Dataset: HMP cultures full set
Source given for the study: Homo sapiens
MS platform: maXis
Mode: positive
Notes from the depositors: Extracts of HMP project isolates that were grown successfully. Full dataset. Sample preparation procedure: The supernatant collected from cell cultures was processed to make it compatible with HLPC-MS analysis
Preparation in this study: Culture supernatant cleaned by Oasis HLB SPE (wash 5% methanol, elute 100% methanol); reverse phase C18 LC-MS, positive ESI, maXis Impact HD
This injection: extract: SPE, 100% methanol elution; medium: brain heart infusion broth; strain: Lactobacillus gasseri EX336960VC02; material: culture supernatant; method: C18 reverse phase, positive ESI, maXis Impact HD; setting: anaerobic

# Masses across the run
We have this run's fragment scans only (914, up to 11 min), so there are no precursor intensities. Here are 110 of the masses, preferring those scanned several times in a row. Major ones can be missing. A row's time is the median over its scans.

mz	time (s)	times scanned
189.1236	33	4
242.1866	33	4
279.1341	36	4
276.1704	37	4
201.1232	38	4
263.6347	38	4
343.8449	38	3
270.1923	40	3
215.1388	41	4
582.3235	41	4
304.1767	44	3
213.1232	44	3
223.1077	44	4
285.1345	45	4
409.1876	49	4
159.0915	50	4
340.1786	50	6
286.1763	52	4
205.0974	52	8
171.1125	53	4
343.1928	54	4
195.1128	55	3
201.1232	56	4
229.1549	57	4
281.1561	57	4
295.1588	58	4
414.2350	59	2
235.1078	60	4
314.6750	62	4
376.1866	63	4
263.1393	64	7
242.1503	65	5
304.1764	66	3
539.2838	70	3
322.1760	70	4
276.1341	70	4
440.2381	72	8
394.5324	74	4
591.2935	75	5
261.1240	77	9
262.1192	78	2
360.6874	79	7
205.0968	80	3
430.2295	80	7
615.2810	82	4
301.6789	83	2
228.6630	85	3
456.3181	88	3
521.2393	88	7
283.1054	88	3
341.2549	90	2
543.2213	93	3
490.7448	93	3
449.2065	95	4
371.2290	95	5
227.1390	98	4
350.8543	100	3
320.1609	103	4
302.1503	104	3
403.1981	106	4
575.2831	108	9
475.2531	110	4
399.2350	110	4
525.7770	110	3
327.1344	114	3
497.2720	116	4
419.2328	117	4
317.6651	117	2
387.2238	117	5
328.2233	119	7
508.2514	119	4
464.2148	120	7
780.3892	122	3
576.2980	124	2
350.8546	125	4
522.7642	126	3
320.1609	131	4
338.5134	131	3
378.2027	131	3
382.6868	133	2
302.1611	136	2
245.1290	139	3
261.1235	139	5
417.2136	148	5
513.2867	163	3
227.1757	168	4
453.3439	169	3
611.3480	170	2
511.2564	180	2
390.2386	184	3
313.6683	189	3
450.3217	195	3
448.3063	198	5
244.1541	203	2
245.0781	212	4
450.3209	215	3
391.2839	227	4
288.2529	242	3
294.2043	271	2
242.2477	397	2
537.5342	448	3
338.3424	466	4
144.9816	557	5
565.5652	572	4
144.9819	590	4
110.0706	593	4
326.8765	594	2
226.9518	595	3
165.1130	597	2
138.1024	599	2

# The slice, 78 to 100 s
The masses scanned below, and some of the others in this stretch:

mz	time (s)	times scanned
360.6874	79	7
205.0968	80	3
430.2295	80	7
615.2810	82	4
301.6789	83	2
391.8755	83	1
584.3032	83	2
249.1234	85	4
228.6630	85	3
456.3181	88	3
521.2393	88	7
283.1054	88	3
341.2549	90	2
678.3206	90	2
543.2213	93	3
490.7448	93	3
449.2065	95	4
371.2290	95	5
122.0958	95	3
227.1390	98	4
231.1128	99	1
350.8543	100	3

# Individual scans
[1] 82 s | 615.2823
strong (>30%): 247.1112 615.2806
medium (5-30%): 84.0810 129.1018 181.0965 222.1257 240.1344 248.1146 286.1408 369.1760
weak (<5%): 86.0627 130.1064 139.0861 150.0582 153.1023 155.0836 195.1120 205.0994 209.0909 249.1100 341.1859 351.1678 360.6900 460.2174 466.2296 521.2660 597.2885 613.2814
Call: Likely formula C26H42N6O9S ([M+H]+, ion C26H43N6O9S+).
Peak formulas, by exact mass: 615.2806: C26H43N6O9S+ (precursor); 351.1678: C13H27N4O5S+; 240.1344: C11H18N3O3+; 209.0909: C10H13N2O3+; 195.1120: C10H15N2O2+; 181.0965: C9H13N2O2+; 150.0582: C5H12NO2S+; 139.0861: C7H11N2O+; 129.1018: C6H13N2O+; 84.0810: C5H10N+

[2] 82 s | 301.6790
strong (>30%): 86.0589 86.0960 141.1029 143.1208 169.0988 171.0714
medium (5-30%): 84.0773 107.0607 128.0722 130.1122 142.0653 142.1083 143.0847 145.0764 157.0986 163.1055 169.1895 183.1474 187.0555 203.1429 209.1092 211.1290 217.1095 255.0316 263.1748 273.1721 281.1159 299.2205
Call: Low-mass fragments fit 86.0960 C5H12N+, 86.0589 C4H8NO+. Commonly read as 86.0960 (leucine or isoleucine immonium), though other structures fit.

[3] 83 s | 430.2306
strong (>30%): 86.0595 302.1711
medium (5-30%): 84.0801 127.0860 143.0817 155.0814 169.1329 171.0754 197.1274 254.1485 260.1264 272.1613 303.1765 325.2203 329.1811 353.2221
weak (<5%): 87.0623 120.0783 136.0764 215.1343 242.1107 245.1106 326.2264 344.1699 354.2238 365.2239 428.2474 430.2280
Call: Likely formula C18H31N5O7 ([M+H]+, ion C18H32N5O7+). Likely class: Carboxylic acids and derivatives. A better scan would help confirm this.
Peak formulas, by exact mass: 430.2280: C18H32N5O7+ (precursor); 329.1811: C14H25N4O5+; 325.2203: C16H29N4O3+; 302.1711: C13H24N3O5+; 260.1264: C15H18NO3+; 254.1485: C12H20N3O3+; 197.1274: C10H17N2O2+; 171.0754: C7H11N2O3+; 169.1329: C9H17N2O+; 155.0814: C7H11N2O2+; 143.0817: C6H11N2O2+; 127.0860: C6H11N2O+; 86.0595: C4H8NO+; 84.0801: C5H10N+
Ranked candidates for C18H31N5O7 [M+H]+: 0.08 CC(C)CC(NC(=O)CN)C(=O)N1CC(O)CC1C(=O)NCC(=O)NC(C)C(=O)O (in silico); 0.03 CCC(C)C(NC(=O)CN)C(=O)N1CC(O)CC1C(=O)NCC(=O)NC(C)C(=O)O (in silico); 0.89 not listed

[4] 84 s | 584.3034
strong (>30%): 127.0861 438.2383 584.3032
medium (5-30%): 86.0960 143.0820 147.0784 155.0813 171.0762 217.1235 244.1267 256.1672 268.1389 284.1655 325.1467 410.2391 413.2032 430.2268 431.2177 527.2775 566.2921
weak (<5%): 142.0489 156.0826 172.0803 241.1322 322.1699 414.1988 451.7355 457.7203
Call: Likely formula C25H41N7O9 ([M+H]+, ion C25H42N7O9+). A better scan would help confirm this.
Peak formulas, by exact mass: 584.3032: C25H42N7O9+ (precursor); 566.2921: C25H40N7O8+ (H2O lost); 527.2775: C23H39N6O8+ (C2H3NO lost); 322.1699: C11H24N5O6+; 241.1322: C15H17N2O+; 171.0762: C7H11N2O3+; 155.0813: C7H11N2O2+; 147.0784: C8H9N3+•; 143.0820: C6H11N2O2+; 142.0489: C6H8NO3+; 127.0861: C6H11N2O+; 86.0960: C5H12N+

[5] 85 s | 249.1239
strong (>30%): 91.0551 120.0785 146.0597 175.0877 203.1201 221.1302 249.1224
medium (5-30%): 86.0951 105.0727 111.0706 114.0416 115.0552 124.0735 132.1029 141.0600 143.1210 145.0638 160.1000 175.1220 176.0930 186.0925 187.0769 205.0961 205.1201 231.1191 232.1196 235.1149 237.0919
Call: Tentative composition C13H17N2O3+.
Peak formulas, by exact mass: 249.1224: C13H17N2O3+ (precursor); 232.1196: C13H16N2O2+•; 205.0961: C11H13N2O2+ (C2H4O lost); 175.1220: C11H15N2+ (C2H2O3 lost); 160.1000: C10H12N2+•; 146.0597: C9H8NO+; 145.0638: C10H9O+; 91.0551: C7H7+; 86.0951: C5H12N+
Ranked candidates for C13H16N2O3 [M+H]+: 0.24 2-oxo-5-phenyl-N-propyl-1,3-oxazolidine-3-carboxamide, CCCNC(=O)N1CC(c2ccccc2)OC1=O; 0.07 5-benzyl-3-(2-hydroxypropyl)imidazolidine-2,4-dione, CC(O)CN1C(=O)NC(Cc2ccccc2)C1=O; 0.69 not listed

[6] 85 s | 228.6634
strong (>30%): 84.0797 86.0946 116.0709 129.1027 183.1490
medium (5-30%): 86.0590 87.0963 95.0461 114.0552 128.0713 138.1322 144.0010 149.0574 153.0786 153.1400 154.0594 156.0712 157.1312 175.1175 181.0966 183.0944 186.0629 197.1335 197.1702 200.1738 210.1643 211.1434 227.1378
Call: No annotation.

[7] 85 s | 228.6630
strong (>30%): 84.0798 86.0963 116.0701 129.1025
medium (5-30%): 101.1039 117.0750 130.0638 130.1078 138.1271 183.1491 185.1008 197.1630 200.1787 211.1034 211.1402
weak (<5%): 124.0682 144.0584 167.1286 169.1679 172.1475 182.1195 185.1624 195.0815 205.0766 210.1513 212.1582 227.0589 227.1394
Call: Not annotated.

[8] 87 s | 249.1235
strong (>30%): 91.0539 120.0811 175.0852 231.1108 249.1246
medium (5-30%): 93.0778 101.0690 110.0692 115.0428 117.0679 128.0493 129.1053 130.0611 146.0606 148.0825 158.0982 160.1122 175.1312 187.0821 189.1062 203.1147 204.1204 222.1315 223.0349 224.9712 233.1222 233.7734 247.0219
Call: Likely formula C13H16N2O3 ([M+H]+, ion C13H17N2O3+).
Peak formulas, by exact mass: 249.1246: C13H17N2O3+ (precursor); 231.1108: C13H15N2O2+ (H2O lost); 175.0852: C10H11N2O+ (C3H6O2 lost); 160.1122: C11H14N+ (C2H3NO3 lost); 146.0606: C9H8NO+; 128.0493: C9H6N+; 91.0539: C7H7+
Ranked candidates for C13H16N2O3 [M+H]+: 0.19 5-benzyl-3-(2-hydroxypropyl)imidazolidine-2,4-dione, CC(O)CN1C(=O)NC(Cc2ccccc2)C1=O; 0.81 not listed

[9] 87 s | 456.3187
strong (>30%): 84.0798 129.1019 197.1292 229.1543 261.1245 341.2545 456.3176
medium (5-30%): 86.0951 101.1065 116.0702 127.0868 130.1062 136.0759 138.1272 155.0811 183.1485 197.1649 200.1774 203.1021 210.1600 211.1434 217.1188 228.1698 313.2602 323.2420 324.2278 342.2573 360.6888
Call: Likely formula C22H41N5O5 ([M+H]+, ion C22H42N5O5+).
Peak formulas, by exact mass: 456.3176: C22H42N5O5+ (precursor); 341.2545: C17H33N4O3+; 324.2278: C17H30N3O3+; 323.2420: C17H31N4O2+; 229.1543: C11H21N2O3+; 228.1698: C11H22N3O2+; 217.1188: C9H17N2O4+; 211.1434: C11H19N2O2+; 210.1600: C11H20N3O+; 203.1021: C8H15N2O4+; 197.1649: C11H21N2O+; 197.1292: C10H17N2O2+; 183.1485: C10H19N2O+; 155.0811: C7H11N2O2+; 138.1272: C9H16N+; 136.0759: C8H10NO+; 129.1019: C6H13N2O+; 127.0868: C6H11N2O+; 116.0702: C5H10NO2+; 101.1065: C5H13N2+; 86.0951: C5H12N+; 84.0798: C5H10N+

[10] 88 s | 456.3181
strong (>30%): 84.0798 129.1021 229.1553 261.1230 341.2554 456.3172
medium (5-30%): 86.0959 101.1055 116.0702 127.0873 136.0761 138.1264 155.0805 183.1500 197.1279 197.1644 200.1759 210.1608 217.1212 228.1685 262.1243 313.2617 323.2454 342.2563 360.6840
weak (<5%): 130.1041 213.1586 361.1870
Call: Likely formula C22H41N5O5 ([M+H]+, ion C22H42N5O5+).
Peak formulas, by exact mass: 456.3172: C22H42N5O5+ (precursor); 313.2617: C21H33N2+; 229.1553: C11H21N2O3+; 228.1685: C11H22N3O2+; 217.1212: C14H17O2+; 213.1586: C11H21N2O2+; 200.1759: C10H22N3O+; 197.1644: C11H21N2O+; 197.1279: C10H17N2O2+; 155.0805: C7H11N2O2+; 138.1264: C9H16N+; 136.0761: C8H10NO+; 129.1021: C6H13N2O+; 127.0873: C6H11N2O+; 116.0702: C5H10NO2+; 86.0959: C5H12N+; 84.0798: C5H10N+

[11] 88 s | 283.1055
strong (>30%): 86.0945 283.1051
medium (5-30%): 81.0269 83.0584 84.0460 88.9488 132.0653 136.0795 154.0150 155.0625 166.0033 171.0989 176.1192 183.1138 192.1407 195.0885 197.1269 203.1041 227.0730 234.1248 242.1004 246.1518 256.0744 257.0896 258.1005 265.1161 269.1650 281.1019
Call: The ion is C14H16N2NaO3+. This ion alone may not settle the call.

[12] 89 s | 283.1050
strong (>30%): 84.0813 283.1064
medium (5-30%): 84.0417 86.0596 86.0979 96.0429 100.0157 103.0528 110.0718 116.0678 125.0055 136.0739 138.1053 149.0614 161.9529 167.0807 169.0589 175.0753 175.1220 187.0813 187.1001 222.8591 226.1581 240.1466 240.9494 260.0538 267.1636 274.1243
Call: Likely cyclo(tyrosyl-prolyl), O=C1NC(Cc2ccc(O)cc2)C(=O)N2CCCC12 or a close isomer (C14H16N2O3, [M+Na]+). Likely class: Carboxylic acids and derivatives. This ion alone may not settle the call.
Peak formulas, by exact mass: 283.1064: C14H16N2NaO3+ (precursor); 175.1220: C11H15N2+; 175.0753: C11H11O2+; 167.0807: C8H11N2O2+; 136.0739: C6H11NNaO+; 103.0528: C8H7+; 100.0157: C5H3NNa+; 96.0429: C5H6NO+; 86.0596: C4H8NO+; 84.0813: C5H10N+; 84.0417: C2H7NNaO+

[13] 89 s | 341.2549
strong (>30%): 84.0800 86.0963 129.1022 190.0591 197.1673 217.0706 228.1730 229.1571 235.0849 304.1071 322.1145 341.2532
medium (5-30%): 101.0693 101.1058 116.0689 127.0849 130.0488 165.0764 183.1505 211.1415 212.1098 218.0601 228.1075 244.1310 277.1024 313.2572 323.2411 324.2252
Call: Tentative composition C17H33N4O3+. May be an in-source fragment.

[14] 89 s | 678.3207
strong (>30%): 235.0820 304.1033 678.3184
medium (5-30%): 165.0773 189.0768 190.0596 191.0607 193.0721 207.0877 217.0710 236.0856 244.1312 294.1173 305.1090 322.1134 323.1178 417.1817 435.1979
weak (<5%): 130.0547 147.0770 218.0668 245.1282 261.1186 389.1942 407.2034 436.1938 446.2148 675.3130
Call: Tentative composition C29H44N9O10+.
Peak formulas, by exact mass: 678.3184: C29H44N9O10+ (precursor); 417.1817: C14H25N8O7+; 245.1282: C14H17N2O2+; 218.0668: C9H8N5O2+; 207.0877: C9H11N4O2+; 193.0721: C8H9N4O2+; 190.0596: C9H8N3O2+; 189.0768: C9H9N4O+; 165.0773: C7H9N4O+; 147.0770: C5H11N2O3+

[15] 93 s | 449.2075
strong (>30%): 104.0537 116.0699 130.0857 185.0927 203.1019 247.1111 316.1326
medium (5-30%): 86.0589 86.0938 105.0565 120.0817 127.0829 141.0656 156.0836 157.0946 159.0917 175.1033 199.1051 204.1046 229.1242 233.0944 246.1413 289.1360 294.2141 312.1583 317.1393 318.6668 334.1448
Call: Likely CSCCC(NC(=O)C(NC(=O)C(N)C(C)O)C(C)O)C(=O)N1CCCC1C(=O)O or a close isomer (C18H32N4O7S, [M+H]+).
Peak formulas, by exact mass: 317.1393: C15H25O5S+; 312.1583: C11H26N3O5S+; 289.1360: C16H21N2OS+; 247.1111: C10H19N2O3S+; 229.1242: C12H21O2S+; 203.1019: C8H15N2O4+; 185.0927: C8H13N2O3+; 159.0917: C10H11N2+; 156.0836: C8H14NS+; 141.0656: C6H9N2O2+; 130.0857: C6H12NO2+; 116.0699: C5H10NO2+; 86.0589: C4H8NO+

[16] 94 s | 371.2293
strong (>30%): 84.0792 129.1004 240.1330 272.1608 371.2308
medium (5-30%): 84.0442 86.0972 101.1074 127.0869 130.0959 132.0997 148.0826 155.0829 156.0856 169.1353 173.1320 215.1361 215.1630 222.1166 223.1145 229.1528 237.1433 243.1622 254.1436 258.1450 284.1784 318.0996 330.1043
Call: Tentative composition C17H31N4O5+.

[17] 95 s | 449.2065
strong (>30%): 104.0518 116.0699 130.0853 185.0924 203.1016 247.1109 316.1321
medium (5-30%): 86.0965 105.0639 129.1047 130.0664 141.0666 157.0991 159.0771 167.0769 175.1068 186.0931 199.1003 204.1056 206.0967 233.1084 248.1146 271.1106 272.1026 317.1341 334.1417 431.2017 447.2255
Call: Tentatively CSCCC(NC(=O)C(NC(=O)C(N)C(C)O)C(C)O)C(=O)N1CCCC1C(=O)O or a related isomer (C18H32N4O7S, [M+H]+).
Peak formulas, by exact mass: 334.1417: C13H24N3O5S+; 316.1321: C13H22N3O4S+; 271.1106: C12H19N2O3S+; 247.1109: C10H19N2O3S+; 233.1084: C13H17N2S+; 206.0967: C15H12N+; 203.1016: C8H15N2O4+; 199.1003: C8H15N4S+; 185.0924: C8H13N2O3+; 175.1068: C7H15N2O3+; 130.0853: C6H12NO2+; 116.0699: C5H10NO2+; 104.0518: C4H10NS+; 86.0965: C5H12N+

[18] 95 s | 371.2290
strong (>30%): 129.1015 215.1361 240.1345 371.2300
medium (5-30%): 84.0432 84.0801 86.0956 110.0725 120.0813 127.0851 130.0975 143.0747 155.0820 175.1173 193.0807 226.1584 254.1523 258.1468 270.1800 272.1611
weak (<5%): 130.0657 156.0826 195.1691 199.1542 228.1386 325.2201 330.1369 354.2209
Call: Tentative composition C17H31N4O5+.
Peak formulas, by exact mass: 371.2300: C17H31N4O5+ (precursor); 325.2201: C16H29N4O3+ (CH2O2 lost); 270.1800: C13H24N3O3+; 258.1468: C16H20NO2+; 254.1523: C15H18N4+•; 228.1386: C15H18NO+; 226.1584: C16H20N+; 199.1542: C9H19N4O+; 193.0807: C6H13N2O5+; 175.1173: C6H15N4O2+; 155.0820: C7H11N2O2+; 130.0975: C5H12N3O+; 130.0657: C9H8N+; 129.1015: C6H13N2O+; 127.0851: C6H11N2O+; 86.0956: C5H12N+; 84.0801: C5H10N+; 84.0432: C4H6NO+

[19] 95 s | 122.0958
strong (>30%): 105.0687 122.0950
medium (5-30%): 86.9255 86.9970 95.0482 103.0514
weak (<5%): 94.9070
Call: The ion is C8H12N+. Likely class: Benzene and substituted derivatives. A better scan would help confirm this.
Peak formulas, by exact mass: 122.0950: C8H12N+ (precursor); 105.0687: C8H9+ (NH3 lost)

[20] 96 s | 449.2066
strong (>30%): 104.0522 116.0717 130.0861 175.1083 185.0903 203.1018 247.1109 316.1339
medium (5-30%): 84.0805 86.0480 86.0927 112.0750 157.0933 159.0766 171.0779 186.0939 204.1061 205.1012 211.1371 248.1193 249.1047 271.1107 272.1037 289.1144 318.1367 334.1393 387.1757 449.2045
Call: Likely CSCCC(NC(=O)C(NC(=O)C(N)C(C)O)C(C)O)C(=O)N1CCCC1C(=O)O or a close isomer (C18H32N4O7S, [M+H]+).
Peak formulas, by exact mass: 449.2045: C18H33N4O7S+ (precursor); 271.1107: C12H19N2O3S+; 247.1109: C10H19N2O3S+; 203.1018: C8H15N2O4+; 185.0903: C8H13N2O3+; 175.1083: C7H15N2O3+; 159.0766: C6H11N2O3+; 130.0861: C6H12NO2+; 112.0750: C6H10NO+; 104.0522: C4H10NS+; 84.0805: C5H10N+

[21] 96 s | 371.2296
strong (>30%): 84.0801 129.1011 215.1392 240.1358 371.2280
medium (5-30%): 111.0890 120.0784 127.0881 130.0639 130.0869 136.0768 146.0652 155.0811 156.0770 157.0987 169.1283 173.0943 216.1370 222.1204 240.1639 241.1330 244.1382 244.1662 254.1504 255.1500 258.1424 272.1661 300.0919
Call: Tentative composition C17H31N4O5+. A better scan would help confirm this.
Peak formulas, by exact mass: 371.2280: C17H31N4O5+ (precursor); 258.1424: C11H20N3O4+; 255.1500: C16H19N2O+; 241.1330: C15H17N2O+; 216.1370: C14H18NO+; 215.1392: C10H19N2O3+; 156.0770: C6H10N3O2+; 155.0811: C7H11N2O2+; 130.0869: C6H12NO2+; 130.0639: C9H8N+; 129.1011: C6H13N2O+; 84.0801: C5H10N+

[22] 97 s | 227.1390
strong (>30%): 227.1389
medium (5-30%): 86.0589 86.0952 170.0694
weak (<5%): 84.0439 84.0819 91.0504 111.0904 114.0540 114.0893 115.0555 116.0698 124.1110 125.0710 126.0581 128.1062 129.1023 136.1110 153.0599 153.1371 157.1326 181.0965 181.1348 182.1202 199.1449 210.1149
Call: Likely formula C11H18N2O3 ([M+H]+, ion C11H19N2O3+). Likely class: Carboxylic acids and derivatives.
Peak formulas, by exact mass: 227.1389: C11H19N2O3+ (precursor); 199.1449: C10H19N2O2+ (CO lost); 157.1326: C8H17N2O+ (C3H2O2 lost); 153.1371: C9H17N2+ (C2H2O3 lost); 136.1110: C9H14N+ (C2H5NO3 lost); 129.1023: C6H13N2O+ (C5H6O2 lost); 128.1062: C7H14NO+ (C4H5NO2 lost); 116.0698: C5H10NO2+; 114.0540: C5H8NO2+; 86.0952: C5H12N+; 86.0589: C4H8NO+; 84.0439: C4H6NO+
Ranked candidates for C11H18N2O3 [M+H]+: 0.08 CCC(C)C1NC(=O)C2CC(O)CN2C1=O; 0.06 cyclo(L-Leu-L-4-Hyp), CC(C)CC1NC(=O)C2CC(O)CN2C1=O; 0.86 not listed

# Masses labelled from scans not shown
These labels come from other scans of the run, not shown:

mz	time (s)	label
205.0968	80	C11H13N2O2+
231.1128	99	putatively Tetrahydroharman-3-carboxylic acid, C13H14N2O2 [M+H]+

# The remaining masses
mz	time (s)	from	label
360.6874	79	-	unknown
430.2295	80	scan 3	probably C18H31N5O7 [M+H]+
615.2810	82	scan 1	probably C26H42N6O9S [M+H]+
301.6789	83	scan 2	unknown
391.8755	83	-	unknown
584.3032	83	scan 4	probably C25H41N7O9 [M+H]+
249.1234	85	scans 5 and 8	probably C13H16N2O3 [M+H]+
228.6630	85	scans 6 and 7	unknown
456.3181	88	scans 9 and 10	probably C22H41N5O5 [M+H]+
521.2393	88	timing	probably [2M+H]+ of the molecule that gives 283.1054 (likely cyclo(tyrosyl-prolyl) or an isomer)
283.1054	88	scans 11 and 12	likely cyclo(tyrosyl-prolyl) or an isomer, C14H16N2O3 [M+Na]+
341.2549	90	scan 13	tentatively C17H33N4O3+
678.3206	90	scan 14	tentatively C29H44N9O10+
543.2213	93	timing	probably [2M+Na]+ of the molecule that gives 283.1054 (likely cyclo(tyrosyl-prolyl) or an isomer)
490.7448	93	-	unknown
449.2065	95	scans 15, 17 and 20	likely CSCCC(NC(=O)C(NC(=O)C(N)C(C)O)C(C)O)C(=O)N1CCCC1C(=O)O or an isomer, C18H32N4O7S [M+H]+
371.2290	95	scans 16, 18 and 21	tentatively C17H31N4O5+
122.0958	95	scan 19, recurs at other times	probably C8H12N+ (perhaps background, or a peak's tail)
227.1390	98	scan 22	probably C11H18N2O3 [M+H]+
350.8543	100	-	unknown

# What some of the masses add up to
- At 88 s, 3 masses probably come from one molecule, likely cyclo(tyrosyl-prolyl) or an isomer (C14H16N2O3): 283.1054 [M+Na]+, 521.2393 [2M+H]+ and 543.2213 [2M+Na]+.